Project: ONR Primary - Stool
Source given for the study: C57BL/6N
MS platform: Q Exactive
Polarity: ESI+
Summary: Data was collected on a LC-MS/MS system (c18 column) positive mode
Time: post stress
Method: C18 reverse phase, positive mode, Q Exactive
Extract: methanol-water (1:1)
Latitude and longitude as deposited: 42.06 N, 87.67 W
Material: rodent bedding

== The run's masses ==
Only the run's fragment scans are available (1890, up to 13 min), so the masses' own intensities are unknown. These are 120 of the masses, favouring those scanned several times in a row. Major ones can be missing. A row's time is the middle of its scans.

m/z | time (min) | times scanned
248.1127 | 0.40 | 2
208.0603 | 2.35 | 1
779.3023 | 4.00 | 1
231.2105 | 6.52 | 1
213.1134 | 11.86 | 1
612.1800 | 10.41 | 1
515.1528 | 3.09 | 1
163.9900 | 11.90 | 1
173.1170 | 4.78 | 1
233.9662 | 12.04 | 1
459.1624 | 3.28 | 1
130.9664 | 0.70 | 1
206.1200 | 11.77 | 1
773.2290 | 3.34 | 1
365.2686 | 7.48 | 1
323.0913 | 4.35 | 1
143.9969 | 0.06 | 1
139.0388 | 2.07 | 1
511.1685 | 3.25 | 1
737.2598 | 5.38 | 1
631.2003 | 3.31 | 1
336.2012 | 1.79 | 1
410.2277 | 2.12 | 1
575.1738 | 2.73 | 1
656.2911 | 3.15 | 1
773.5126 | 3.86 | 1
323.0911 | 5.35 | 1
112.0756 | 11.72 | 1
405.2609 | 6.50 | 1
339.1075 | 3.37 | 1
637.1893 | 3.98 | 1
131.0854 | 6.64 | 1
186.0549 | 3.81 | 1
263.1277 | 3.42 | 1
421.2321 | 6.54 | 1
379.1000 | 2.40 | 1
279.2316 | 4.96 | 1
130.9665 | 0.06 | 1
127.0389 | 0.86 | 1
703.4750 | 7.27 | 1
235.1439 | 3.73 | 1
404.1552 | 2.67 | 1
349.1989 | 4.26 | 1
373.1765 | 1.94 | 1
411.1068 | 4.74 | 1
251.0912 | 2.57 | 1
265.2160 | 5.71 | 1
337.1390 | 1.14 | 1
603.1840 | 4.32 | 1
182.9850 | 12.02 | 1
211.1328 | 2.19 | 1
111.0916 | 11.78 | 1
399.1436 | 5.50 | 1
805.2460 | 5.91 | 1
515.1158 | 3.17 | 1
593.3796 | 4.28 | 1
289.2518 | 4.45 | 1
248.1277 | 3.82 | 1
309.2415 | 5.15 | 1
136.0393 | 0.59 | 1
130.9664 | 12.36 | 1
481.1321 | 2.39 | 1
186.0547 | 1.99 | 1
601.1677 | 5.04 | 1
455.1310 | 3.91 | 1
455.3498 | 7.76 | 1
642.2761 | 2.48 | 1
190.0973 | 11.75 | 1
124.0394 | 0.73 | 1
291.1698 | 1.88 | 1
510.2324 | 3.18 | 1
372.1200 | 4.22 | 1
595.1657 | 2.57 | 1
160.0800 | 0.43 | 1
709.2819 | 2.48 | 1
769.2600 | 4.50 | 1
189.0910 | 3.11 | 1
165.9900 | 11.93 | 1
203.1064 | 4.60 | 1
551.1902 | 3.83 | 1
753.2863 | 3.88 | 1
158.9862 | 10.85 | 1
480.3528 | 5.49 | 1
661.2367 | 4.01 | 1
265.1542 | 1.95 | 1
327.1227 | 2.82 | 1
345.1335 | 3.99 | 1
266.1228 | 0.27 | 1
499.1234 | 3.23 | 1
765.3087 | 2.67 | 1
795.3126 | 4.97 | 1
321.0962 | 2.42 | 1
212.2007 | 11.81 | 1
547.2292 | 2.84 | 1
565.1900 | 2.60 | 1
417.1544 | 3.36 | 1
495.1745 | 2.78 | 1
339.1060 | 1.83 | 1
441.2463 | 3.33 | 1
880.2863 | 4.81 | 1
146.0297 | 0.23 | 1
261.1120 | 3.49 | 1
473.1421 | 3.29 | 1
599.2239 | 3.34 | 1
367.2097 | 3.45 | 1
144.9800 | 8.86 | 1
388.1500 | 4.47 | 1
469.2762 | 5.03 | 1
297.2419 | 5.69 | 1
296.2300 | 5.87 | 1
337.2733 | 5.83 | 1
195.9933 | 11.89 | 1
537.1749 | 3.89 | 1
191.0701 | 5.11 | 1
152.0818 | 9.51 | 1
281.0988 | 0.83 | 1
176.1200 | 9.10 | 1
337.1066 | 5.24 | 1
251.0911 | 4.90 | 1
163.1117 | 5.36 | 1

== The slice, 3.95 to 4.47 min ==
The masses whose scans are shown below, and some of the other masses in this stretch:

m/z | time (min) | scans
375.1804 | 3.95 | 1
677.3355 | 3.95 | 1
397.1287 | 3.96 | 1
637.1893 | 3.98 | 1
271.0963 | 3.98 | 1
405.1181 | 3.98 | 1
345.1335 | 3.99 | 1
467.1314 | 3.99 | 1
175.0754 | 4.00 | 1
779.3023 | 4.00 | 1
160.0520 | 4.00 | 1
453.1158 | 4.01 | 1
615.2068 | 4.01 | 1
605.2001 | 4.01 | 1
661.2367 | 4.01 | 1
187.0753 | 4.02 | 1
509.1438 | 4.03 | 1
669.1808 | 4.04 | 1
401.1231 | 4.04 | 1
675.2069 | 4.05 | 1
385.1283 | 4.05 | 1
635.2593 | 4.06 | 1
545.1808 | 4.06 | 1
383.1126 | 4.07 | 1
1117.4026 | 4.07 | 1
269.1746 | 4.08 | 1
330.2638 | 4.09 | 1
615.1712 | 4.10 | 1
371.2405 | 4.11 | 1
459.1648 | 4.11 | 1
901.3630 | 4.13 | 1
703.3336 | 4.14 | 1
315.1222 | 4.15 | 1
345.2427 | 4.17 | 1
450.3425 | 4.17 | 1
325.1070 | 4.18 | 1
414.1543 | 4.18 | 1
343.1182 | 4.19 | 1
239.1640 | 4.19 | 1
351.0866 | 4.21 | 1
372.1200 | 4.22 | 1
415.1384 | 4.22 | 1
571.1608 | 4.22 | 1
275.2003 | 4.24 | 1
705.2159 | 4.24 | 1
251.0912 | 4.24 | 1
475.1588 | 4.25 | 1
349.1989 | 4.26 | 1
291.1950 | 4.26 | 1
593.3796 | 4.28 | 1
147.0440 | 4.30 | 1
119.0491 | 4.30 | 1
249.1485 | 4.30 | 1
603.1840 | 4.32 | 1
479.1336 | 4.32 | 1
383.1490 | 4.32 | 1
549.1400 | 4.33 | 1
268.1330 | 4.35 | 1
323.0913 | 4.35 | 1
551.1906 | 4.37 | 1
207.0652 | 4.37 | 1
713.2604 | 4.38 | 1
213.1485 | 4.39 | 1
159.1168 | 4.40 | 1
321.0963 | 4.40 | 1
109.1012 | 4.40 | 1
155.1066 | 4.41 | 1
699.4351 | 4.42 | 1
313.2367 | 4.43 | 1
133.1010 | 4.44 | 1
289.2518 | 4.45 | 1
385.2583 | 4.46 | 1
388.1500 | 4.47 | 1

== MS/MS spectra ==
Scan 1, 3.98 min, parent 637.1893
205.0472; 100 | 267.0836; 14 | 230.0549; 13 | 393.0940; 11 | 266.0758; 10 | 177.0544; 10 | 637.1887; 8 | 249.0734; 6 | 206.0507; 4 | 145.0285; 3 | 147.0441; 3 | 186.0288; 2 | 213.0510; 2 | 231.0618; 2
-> C31H34NaO13+; most likely C31H34O13 as [M+Na]+. No structure assigned. Estimated probability 0.98.
Annotated peaks:
- 637.1887 C31H34NaO13+ (precursor)
- 393.0940 C20H18NaO7+
- 267.0836 C11H16NaO6+
- 266.0758 C11H15NaO6+•
- 249.0734 C11H14NaO5+
- 230.0549 C11H11NaO4+•
- 205.0472 C9H10NaO4+
- 177.0544 C10H9O3+

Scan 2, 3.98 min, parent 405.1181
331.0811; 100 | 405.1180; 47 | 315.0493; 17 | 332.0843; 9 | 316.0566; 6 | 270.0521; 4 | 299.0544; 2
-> C20H21O9+; most likely C20H20O9 as [M+H]+. No structure assigned. Estimated probability 0.91. Likely class: Flavonoids.
Annotated peaks:
- 405.1180 C20H21O9+ (precursor)
- 331.0811 C17H15O7+
- 315.0493 C16H11O7+

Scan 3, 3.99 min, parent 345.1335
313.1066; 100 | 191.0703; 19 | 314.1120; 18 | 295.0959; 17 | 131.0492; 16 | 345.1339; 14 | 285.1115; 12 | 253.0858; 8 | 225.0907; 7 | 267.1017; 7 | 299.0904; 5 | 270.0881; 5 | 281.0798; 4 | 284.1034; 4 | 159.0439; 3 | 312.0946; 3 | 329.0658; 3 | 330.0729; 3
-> Composition C19H21O6+; not identified further. Estimated probability 0.99.
Annotated peaks:
- 345.1339 C19H21O6+ (precursor)
- 313.1066 C18H17O5+
- 299.0904 C17H15O5+
- 295.0959 C18H15O4+
- 285.1115 C17H17O4+
- 267.1017 C17H15O3+
- 253.0858 C16H13O3+
- 225.0907 C15H13O2+
- 191.0703 C11H11O3+
- 131.0492 C9H7O+

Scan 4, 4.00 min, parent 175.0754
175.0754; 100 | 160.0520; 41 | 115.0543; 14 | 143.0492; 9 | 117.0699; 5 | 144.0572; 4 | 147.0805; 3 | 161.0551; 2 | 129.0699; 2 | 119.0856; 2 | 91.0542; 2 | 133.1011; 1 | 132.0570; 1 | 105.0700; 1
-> Composition C11H11O2+; not identified further. Estimated probability 1.00.
Chance of each structure:
- Dehydrozingerone, COc1cc(C=CC(C)=O)ccc1O as [M+H-H2O]+ 0.27
- 8-Methoxynaphthalene-1-ol, COc1cccc2cccc(O)c12 as [M+H]+ 0.06
- none of these 0.67
Annotated peaks:
- 175.0754 C11H11O2+ (precursor)
- 160.0520 C10H8O2+•
- 147.0805 C10H11O+
- 144.0572 C10H8O+•
- 143.0492 C10H7O+
- 129.0699 C10H9+
- 119.0856 C9H11+
- 117.0699 C9H9+
- 115.0543 C9H7+
- 91.0542 C7H7+

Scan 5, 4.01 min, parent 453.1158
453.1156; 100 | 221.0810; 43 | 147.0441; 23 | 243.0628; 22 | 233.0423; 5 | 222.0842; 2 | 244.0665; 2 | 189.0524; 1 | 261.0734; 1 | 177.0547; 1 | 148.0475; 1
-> C22H22NaO9+; most likely C22H22O9 as [M+Na]+. No structure assigned. Estimated probability 0.98.
Annotated peaks:
- 453.1156 C22H22NaO9+ (precursor)
- 243.0628 C12H12NaO4+
- 233.0423 C10H10NaO5+
- 221.0810 C12H13O4+
- 147.0441 C9H7O2+

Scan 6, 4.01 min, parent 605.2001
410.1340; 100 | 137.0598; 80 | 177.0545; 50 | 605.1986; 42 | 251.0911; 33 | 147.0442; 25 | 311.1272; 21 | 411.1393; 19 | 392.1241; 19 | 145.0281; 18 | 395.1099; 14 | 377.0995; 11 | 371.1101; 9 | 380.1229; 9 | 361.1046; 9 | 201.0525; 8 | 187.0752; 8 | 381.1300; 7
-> C31H34NaO11+; most likely C31H34O11 as [M+Na]+. No structure assigned. Estimated probability 0.99.
Annotated peaks:
- 605.1986 C31H34NaO11+ (precursor)
- 410.1340 C21H23NaO7+•
- 395.1099 C20H20NaO7+
- 381.1300 C20H22NaO6+
- 377.0995 C20H18NaO6+
- 371.1101 C18H20NaO7+
- 361.1046 C20H18NaO5+
- 311.1272 C19H19O4+
- 251.0911 C13H15O5+
- 201.0525 C10H10NaO3+
- 187.0752 C12H11O2+
- 177.0545 C10H9O3+
- 147.0442 C9H7O2+
- 145.0281 C9H5O2+
- 137.0598 C8H9O2+

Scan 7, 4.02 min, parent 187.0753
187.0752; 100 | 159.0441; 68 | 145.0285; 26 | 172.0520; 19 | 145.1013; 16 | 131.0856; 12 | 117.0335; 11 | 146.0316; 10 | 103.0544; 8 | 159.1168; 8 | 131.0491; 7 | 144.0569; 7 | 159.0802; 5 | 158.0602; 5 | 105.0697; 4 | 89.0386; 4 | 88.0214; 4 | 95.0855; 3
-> Composition C12H11O2+; not identified further. Estimated probability 0.99.
Annotated peaks:
- 187.0752 C12H11O2+ (precursor)
- 172.0520 C11H8O2+•
- 159.0802 C11H11O+
- 159.0441 C10H7O2+
- 145.0285 C9H5O2+
- 144.0569 C10H8O+•
- 131.0856 C10H11+
- 131.0491 C9H7O+
- 117.0335 C8H5O+
- 105.0697 C8H9+
- 103.0544 C8H7+
- 89.0386 C7H5+

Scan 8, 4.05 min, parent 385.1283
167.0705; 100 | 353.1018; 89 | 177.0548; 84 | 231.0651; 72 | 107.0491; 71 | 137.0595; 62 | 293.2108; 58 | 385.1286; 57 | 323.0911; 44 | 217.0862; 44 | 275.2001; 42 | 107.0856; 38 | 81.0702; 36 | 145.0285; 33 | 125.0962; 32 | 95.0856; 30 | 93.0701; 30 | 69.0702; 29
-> Ion formula probably C21H21O7+. Estimated probability 0.70.
Annotated peaks:
- 385.1286 C21H21O7+ (precursor)
- 353.1018 C20H17O6+
- 323.0911 C19H15O5+
- 231.0651 C13H11O4+
- 217.0862 C13H13O3+
- 177.0548 C10H9O3+
- 167.0705 C9H11O3+
- 145.0285 C9H5O2+
- 137.0595 C8H9O2+
- 125.0962 C8H13O+
- 107.0856 C8H11+
- 107.0491 C7H7O+
- 95.0856 C7H11+
- 93.0701 C7H9+
- 81.0702 C6H9+
- 69.0702 C5H9+

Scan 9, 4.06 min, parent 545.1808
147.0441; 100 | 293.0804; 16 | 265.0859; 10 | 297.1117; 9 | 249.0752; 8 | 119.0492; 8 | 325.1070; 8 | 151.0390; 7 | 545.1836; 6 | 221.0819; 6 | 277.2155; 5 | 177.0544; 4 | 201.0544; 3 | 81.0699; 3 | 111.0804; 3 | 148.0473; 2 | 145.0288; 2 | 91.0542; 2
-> Ion formula probably C31H29O9+. This scan alone may not settle the call. Estimated probability 0.89.
Annotated peaks:
- 545.1836 C31H29O9+ (precursor)
- 325.1070 C19H17O5+
- 297.1117 C18H17O4+
- 293.0804 C18H13O4+
- 265.0859 C17H13O3+
- 249.0752 C13H13O5+
- 177.0544 C10H9O3+
- 151.0390 C8H7O3+
- 147.0441 C9H7O2+
- 119.0492 C8H7O+

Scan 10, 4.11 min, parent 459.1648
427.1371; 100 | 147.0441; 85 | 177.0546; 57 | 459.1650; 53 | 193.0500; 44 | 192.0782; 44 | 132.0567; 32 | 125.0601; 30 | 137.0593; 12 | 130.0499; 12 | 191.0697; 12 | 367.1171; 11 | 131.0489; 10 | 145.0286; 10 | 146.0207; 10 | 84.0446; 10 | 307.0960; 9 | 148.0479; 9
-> Composition C24H27O9+; not identified further. Estimated probability 0.96.
Annotated peaks:
- 459.1650 C24H27O9+ (precursor)
- 367.1171 C21H19O6+
- 307.0960 C19H15O4+
- 193.0500 C10H9O4+
- 192.0782 C11H12O3+•
- 191.0697 C11H11O3+
- 177.0546 C10H9O3+
- 147.0441 C9H7O2+
- 145.0286 C9H5O2+
- 137.0593 C8H9O2+
- 132.0567 C9H8O+•
- 131.0489 C9H7O+
- 125.0601 C7H9O2+

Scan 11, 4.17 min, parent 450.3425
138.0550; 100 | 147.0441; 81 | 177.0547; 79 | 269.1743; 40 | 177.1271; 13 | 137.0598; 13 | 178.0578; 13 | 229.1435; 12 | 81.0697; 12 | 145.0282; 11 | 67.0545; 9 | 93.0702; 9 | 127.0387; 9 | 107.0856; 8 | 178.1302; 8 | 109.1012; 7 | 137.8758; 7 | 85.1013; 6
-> By mass alone: 138.0550 C7H8NO2+, 137.0598 C8H9O2+, 127.0387 C6H7O3+, 109.1012 C8H13+, 107.0856 C8H11+, 93.0702 C7H9+, 85.1013 C6H13+, 81.0697 C6H9+, 67.0545 C5H7+.

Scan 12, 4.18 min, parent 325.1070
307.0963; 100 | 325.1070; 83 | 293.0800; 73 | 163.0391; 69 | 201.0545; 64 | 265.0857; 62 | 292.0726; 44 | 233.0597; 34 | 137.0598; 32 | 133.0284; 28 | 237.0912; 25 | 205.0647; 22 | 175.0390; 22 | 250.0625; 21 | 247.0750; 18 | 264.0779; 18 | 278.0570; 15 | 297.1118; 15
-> Composition C19H17O5+; not identified further. Estimated probability 1.00.
Annotated peaks:
- 325.1070 C19H17O5+ (precursor)
- 307.0963 C19H15O4+
- 297.1118 C18H17O4+
- 293.0800 C18H13O4+
- 292.0726 C18H12O4+•
- 278.0570 C17H10O4+•
- 265.0857 C17H13O3+
- 264.0779 C17H12O3+•
- 250.0625 C16H10O3+•
- 247.0750 C17H11O2+
- 237.0912 C16H13O2+
- 233.0597 C16H9O2+
- 205.0647 C15H9O+
- 201.0545 C12H9O3+
- 175.0390 C10H7O3+
- 163.0391 C9H7O3+
- 137.0598 C8H9O2+
- 133.0284 C8H5O2+

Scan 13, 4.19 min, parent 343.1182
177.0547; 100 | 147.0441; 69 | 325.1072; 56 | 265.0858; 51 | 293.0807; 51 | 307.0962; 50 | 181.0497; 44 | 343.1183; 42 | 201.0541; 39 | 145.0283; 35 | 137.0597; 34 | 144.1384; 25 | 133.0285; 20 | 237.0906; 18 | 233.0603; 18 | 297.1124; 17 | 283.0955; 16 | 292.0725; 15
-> Composition C19H19O6+; not identified further. Estimated probability 0.99.
Annotated peaks:
- 343.1183 C19H19O6+ (precursor)
- 325.1072 C19H17O5+
- 307.0962 C19H15O4+
- 297.1124 C18H17O4+
- 293.0807 C18H13O4+
- 292.0725 C18H12O4+•
- 283.0955 C17H15O4+
- 265.0858 C17H13O3+
- 237.0906 C16H13O2+
- 233.0603 C16H9O2+
- 201.0541 C12H9O3+
- 181.0497 C9H9O4+
- 177.0547 C10H9O3+
- 147.0441 C9H7O2+
- 145.0283 C9H5O2+
- 137.0597 C8H9O2+
- 133.0285 C8H5O2+

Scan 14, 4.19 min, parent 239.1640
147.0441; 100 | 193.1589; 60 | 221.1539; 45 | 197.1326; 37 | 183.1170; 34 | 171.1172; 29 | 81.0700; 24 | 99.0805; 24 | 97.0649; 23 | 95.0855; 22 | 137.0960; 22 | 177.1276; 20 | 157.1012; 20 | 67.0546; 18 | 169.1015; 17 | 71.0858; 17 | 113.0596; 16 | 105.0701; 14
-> Composition C14H23O3+; not identified further. Estimated probability 0.99.
Annotated peaks:
- 221.1539 C14H21O2+
- 193.1589 C13H21O+
- 177.1276 C12H17O+
- 171.1172 C13H15+
- 169.1015 C13H13+
- 157.1012 C12H13+
- 137.0960 C9H13O+
- 113.0596 C6H9O2+
- 105.0701 C8H9+
- 99.0805 C6H11O+
- 97.0649 C6H9O+
- 95.0855 C7H11+
- 81.0700 C6H9+
- 71.0858 C5H11+
- 67.0546 C5H7+

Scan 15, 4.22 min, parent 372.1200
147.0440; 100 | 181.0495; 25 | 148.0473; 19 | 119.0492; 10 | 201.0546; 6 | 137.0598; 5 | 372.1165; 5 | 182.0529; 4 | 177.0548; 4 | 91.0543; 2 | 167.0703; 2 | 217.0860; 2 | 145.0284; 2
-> By mass alone: 137.0598 C8H9O2+. Ranked ion formulas (unconfirmed): C18H18N3O6+ 0.14.

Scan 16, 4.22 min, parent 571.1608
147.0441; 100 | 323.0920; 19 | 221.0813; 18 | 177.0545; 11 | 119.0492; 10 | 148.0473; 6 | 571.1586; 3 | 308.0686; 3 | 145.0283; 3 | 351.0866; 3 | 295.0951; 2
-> Ion formula probably C32H27O10+. Estimated probability 0.79.
Annotated peaks:
- 571.1586 C32H27O10+ (precursor)
- 323.0920 C19H15O5+
- 221.0813 C12H13O4+
- 177.0545 C10H9O3+
- 147.0441 C9H7O2+
- 119.0492 C8H7O+

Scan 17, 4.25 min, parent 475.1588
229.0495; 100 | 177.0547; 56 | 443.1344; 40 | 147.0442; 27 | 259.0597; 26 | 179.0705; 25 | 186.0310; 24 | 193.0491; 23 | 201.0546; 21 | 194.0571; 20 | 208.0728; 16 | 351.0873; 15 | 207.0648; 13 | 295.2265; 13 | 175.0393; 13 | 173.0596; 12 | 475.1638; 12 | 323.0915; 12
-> Ion formula probably C24H27O10+. Estimated probability 0.57.
Annotated peaks:
- 475.1638 C24H27O10+ (precursor)
- 443.1344 C23H23O9+
- 323.0915 C19H15O5+
- 259.0597 C14H11O5+
- 229.0495 C13H9O4+
- 208.0728 C11H12O4+•
- 207.0648 C11H11O4+
- 201.0546 C12H9O3+
- 194.0571 C10H10O4+•
- 193.0491 C10H9O4+
- 186.0310 C11H6O3+•
- 179.0705 C10H11O3+
- 177.0547 C10H9O3+
- 175.0393 C10H7O3+
- 173.0596 C11H9O2+
- 147.0442 C9H7O2+

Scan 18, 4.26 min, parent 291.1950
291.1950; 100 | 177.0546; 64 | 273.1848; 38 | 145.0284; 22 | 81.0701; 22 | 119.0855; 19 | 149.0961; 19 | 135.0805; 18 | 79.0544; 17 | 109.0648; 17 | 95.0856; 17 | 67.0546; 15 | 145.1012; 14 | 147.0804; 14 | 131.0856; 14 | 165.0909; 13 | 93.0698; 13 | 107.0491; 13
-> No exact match. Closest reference: FA 18:2;O3 ([M+H-2H2O]+ 293.2111), shifted by -2.0157 (-H2). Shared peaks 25, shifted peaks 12. That gives C18H27O3+. The formula is firmer than the structure.
Annotated peaks:
- 291.1950 C18H27O3+ (precursor)
- 273.1848 C18H25O2+
- 149.0961 C10H13O+
- 147.0804 C10H11O+
- 145.1012 C11H13+
- 135.0805 C9H11O+
- 131.0856 C10H11+
- 119.0855 C9H11+
- 109.0648 C7H9O+
- 107.0491 C7H7O+
- 95.0856 C7H11+
- 93.0698 C7H9+
- 81.0701 C6H9+
- 79.0544 C6H7+
- 67.0546 C5H7+

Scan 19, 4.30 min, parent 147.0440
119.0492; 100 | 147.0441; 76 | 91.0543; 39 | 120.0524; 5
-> Composition C9H7O2+; not identified further. Estimated probability 1.00.
Annotated peaks:
- 147.0441 C9H7O2+ (precursor)
- 119.0492 C8H7O+
- 91.0543 C7H7+

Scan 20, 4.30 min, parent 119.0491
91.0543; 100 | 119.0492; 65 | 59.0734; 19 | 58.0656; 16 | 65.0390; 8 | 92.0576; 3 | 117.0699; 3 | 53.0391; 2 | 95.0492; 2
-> Composition C8H7O+; not identified further. Possibly formed in the source. Estimated probability 1.00.
Annotated peaks:
- 119.0492 C8H7O+ (precursor)
- 91.0543 C7H7+
- 65.0390 C5H5+

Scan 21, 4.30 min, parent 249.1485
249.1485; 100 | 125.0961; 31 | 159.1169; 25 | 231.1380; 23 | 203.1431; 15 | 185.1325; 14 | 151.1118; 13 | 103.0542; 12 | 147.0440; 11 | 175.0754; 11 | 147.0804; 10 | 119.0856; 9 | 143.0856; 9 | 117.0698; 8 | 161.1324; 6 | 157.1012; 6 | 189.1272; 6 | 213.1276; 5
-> C15H21O3+; most likely C15H20O3 as [M+H]+. No structure assigned. Estimated probability 0.87.
Annotated peaks:
- 249.1485 C15H21O3+ (precursor)
- 231.1380 C15H19O2+
- 213.1276 C15H17O+
- 203.1431 C14H19O+
- 189.1272 C13H17O+
- 185.1325 C14H17+
- 175.0754 C11H11O2+
- 161.1324 C12H17+
- 159.1169 C12H15+
- 157.1012 C12H13+
- 151.1118 C10H15O+
- 147.0804 C10H11O+
- 147.0440 C9H7O2+
- 143.0856 C11H11+
- 125.0961 C8H13O+
- 119.0856 C9H11+
- 117.0698 C9H9+
- 103.0542 C8H7+

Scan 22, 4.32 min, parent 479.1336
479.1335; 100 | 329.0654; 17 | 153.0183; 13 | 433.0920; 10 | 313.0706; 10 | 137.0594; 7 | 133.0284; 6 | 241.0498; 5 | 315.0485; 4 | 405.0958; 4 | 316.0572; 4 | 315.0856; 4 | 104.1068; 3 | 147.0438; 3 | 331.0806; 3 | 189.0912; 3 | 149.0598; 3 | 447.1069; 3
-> C26H23O9+; most likely C26H22O9 as [M+H]+. No structure assigned. Estimated probability 0.90.
Annotated peaks:
- 479.1335 C26H23O9+ (precursor)
- 447.1069 C25H19O8+
- 433.0920 C24H17O8+
- 405.0958 C23H17O7+
- 331.0806 C17H15O7+
- 329.0654 C17H13O7+
- 316.0572 C16H12O7+•
- 315.0856 C17H15O6+
- 313.0706 C17H13O6+
- 241.0498 C14H9O4+
- 189.0912 C12H13O2+
- 153.0183 C7H5O4+
- 149.0598 C9H9O2+
- 147.0438 C9H7O2+
- 137.0594 C8H9O2+
- 133.0284 C8H5O2+

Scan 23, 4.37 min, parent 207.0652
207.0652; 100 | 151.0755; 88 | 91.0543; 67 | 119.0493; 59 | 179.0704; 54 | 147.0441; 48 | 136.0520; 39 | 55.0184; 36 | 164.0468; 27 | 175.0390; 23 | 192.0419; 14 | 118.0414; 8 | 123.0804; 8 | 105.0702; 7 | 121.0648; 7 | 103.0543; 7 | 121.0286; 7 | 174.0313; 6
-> Composition C11H11O4+; not identified further. Estimated probability 1.00.
Annotated peaks:
- 207.0652 C11H11O4+ (precursor)
- 192.0419 C10H8O4+•
- 179.0704 C10H11O3+
- 175.0390 C10H7O3+
- 164.0468 C9H8O3+•
- 151.0755 C9H11O2+
- 147.0441 C9H7O2+
- 136.0520 C8H8O2+•
- 123.0804 C8H11O+
- 121.0648 C8H9O+
- 121.0286 C7H5O2+
- 119.0493 C8H7O+
- 105.0702 C8H9+
- 103.0543 C8H7+
- 91.0543 C7H7+
- 55.0184 C3H3O+

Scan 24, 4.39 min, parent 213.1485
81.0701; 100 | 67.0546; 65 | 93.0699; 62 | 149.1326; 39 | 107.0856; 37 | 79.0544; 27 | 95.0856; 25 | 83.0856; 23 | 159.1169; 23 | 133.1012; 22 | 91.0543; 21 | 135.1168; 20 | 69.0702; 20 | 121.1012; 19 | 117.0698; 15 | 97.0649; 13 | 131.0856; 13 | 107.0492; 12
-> Composition C12H21O3+; not identified further. Estimated probability 1.00.
Annotated peaks:
- 159.1169 C12H15+
- 149.1326 C11H17+
- 135.1168 C10H15+
- 133.1012 C10H13+
- 131.0856 C10H11+
- 121.1012 C9H13+
- 117.0698 C9H9+
- 107.0856 C8H11+
- 107.0492 C7H7O+
- 97.0649 C6H9O+
- 95.0856 C7H11+
- 93.0699 C7H9+
- 91.0543 C7H7+
- 83.0856 C6H11+
- 81.0701 C6H9+
- 79.0544 C6H7+
- 69.0702 C5H9+
- 67.0546 C5H7+

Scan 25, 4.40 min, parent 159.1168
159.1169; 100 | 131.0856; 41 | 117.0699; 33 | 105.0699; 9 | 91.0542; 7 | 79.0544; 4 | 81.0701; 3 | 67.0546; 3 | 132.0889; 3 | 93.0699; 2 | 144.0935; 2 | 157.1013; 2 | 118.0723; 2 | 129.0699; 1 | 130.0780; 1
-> Composition C12H15+; not identified further. Estimated probability 1.00.
Annotated peaks:
- 159.1169 C12H15+ (precursor)
- 131.0856 C10H11+
- 117.0699 C9H9+
- 105.0699 C8H9+
- 93.0699 C7H9+
- 91.0542 C7H7+
- 81.0701 C6H9+
- 79.0544 C6H7+
- 67.0546 C5H7+

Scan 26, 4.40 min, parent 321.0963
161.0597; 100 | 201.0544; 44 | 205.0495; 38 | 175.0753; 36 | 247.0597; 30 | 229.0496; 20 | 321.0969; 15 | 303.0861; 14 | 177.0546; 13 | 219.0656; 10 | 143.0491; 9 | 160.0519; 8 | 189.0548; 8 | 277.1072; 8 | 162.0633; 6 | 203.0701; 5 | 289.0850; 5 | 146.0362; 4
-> Composition C16H17O7+; not identified further. Estimated probability 1.00.
Annotated peaks:
- 321.0969 C16H17O7+ (precursor)
- 303.0861 C16H15O6+
- 277.1072 C15H17O5+
- 247.0597 C13H11O5+
- 229.0496 C13H9O4+
- 219.0656 C12H11O4+
- 205.0495 C11H9O4+
- 203.0701 C12H11O3+
- 201.0544 C12H9O3+
- 189.0548 C11H9O3+
- 177.0546 C10H9O3+
- 175.0753 C11H11O2+
- 161.0597 C10H9O2+
- 143.0491 C10H7O+

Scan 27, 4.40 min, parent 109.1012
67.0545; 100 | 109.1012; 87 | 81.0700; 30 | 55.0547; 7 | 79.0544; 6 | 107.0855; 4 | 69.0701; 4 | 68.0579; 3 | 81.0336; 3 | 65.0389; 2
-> Composition C8H13+; not identified further. Estimated probability 1.00.
Annotated peaks:
- 109.1012 C8H13+ (precursor)
- 81.0700 C6H9+
- 79.0544 C6H7+
- 67.0545 C5H7+
- 55.0547 C4H7+

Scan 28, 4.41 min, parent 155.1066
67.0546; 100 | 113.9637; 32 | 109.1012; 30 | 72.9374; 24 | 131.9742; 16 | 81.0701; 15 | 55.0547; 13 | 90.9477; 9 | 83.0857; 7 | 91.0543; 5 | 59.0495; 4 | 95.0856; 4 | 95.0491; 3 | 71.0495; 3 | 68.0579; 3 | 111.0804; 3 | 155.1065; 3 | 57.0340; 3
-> Composition C9H15O2+; not identified further. Estimated probability 1.00.
Annotated peaks:
- 155.1065 C9H15O2+ (precursor)
- 109.1012 C8H13+
- 95.0856 C7H11+
- 91.0543 C7H7+
- 83.0857 C6H11+
- 81.0701 C6H9+
- 67.0546 C5H7+
- 59.0495 C3H7O+
- 55.0547 C4H7+

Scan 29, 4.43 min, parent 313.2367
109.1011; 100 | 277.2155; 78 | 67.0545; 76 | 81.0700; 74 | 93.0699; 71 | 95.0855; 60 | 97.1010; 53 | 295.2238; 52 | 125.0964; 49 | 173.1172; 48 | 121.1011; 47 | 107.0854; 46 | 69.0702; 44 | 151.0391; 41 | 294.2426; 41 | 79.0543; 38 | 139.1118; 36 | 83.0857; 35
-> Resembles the [M+H]+ spectrum of FA 18:2;O (m/z 297.2424); the precursor differs by +O. 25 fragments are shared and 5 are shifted. Ion C18H33O4+, neutral C18H32O4. The link is tentative.
Annotated peaks:
- 277.2155 C18H29O2+
- 139.1118 C9H15O+
- 125.0964 C8H13O+
- 121.1011 C9H13+
- 109.1011 C8H13+
- 107.0854 C8H11+
- 97.1010 C7H13+
- 95.0855 C7H11+
- 93.0699 C7H9+
- 83.0857 C6H11+
- 81.0700 C6H9+
- 79.0543 C6H7+
- 69.0702 C5H9+
- 67.0545 C5H7+

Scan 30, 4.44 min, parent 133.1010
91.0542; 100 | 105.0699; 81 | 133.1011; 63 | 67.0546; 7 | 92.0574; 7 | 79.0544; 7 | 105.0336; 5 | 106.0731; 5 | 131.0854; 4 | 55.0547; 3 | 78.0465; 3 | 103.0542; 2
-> Composition C10H13+; not identified further. Estimated probability 1.00.
Annotated peaks:
- 133.1011 C10H13+ (precursor)
- 105.0699 C8H9+
- 91.0542 C7H7+
- 79.0544 C6H7+
- 67.0546 C5H7+

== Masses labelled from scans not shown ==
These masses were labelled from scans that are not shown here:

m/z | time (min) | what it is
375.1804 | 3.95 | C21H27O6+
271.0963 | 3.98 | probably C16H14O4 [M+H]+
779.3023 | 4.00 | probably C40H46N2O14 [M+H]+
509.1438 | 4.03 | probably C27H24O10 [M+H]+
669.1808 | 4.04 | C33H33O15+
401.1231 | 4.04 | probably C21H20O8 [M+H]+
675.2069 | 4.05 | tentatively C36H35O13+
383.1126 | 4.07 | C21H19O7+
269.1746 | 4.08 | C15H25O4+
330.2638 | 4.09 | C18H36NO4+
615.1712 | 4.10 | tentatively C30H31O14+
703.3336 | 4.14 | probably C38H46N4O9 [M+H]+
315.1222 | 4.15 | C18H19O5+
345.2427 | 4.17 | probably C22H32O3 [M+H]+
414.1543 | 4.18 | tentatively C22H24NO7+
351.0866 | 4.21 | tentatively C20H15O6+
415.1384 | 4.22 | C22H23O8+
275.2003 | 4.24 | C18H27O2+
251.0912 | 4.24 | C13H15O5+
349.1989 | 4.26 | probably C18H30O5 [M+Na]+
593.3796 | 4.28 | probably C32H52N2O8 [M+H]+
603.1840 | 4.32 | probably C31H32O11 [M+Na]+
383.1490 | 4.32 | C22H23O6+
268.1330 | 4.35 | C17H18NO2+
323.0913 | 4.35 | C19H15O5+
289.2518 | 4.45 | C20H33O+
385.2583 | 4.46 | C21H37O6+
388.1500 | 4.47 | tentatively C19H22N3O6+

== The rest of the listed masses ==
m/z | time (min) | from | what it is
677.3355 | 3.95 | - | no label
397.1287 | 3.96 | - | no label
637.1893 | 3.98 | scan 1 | probably C31H34O13 [M+Na]+
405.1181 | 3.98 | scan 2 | probably C20H20O9 [M+H]+
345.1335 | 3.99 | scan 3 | C19H21O6+
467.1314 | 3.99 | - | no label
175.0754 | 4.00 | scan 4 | C11H11O2+
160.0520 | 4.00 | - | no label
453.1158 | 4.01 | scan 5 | probably C22H22O9 [M+Na]+
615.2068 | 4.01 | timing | probably [M+H]+ of the molecule that gives 637.1893 (C31H34O13)
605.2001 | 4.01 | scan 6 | probably C31H34O11 [M+Na]+
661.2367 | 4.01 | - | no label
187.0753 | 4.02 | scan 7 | C12H11O2+
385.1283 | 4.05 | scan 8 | tentatively C21H21O7+
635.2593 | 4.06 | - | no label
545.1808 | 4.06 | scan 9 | tentatively C31H29O9+
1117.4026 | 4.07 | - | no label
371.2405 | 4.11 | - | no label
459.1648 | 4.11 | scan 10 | C24H27O9+
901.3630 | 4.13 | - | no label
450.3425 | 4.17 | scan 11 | no label
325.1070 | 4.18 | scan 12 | C19H17O5+
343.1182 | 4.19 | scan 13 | C19H19O6+
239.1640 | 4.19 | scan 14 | C14H23O3+
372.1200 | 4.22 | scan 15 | no label
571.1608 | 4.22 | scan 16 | tentatively C32H27O10+
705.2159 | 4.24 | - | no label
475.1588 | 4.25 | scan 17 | tentatively C24H27O10+
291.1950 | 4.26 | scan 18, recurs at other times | C18H27O3+ (perhaps background, or a peak's tail)
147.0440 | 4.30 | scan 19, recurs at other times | C9H7O2+ (perhaps background, or a peak's tail)
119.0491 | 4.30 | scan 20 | C8H7O+
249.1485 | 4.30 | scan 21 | probably C15H20O3 [M+H]+
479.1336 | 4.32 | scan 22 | probably C26H22O9 [M+H]+
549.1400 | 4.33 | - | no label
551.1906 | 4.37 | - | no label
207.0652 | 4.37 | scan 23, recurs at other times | C11H11O4+ (perhaps background, or a peak's tail)
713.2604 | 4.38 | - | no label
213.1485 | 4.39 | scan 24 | C12H21O3+
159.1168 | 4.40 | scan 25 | C12H15+
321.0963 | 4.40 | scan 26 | C16H17O7+
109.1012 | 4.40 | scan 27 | C8H13+
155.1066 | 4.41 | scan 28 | C9H15O2+
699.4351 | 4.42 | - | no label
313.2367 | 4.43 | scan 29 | probably C18H32O4 [M+H]+
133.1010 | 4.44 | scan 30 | C10H13+

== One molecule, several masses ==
- At 3.98 min, 2 masses probably come from one molecule, C31H34O13: 637.1893 [M+Na]+ and 615.2068 [M+H]+.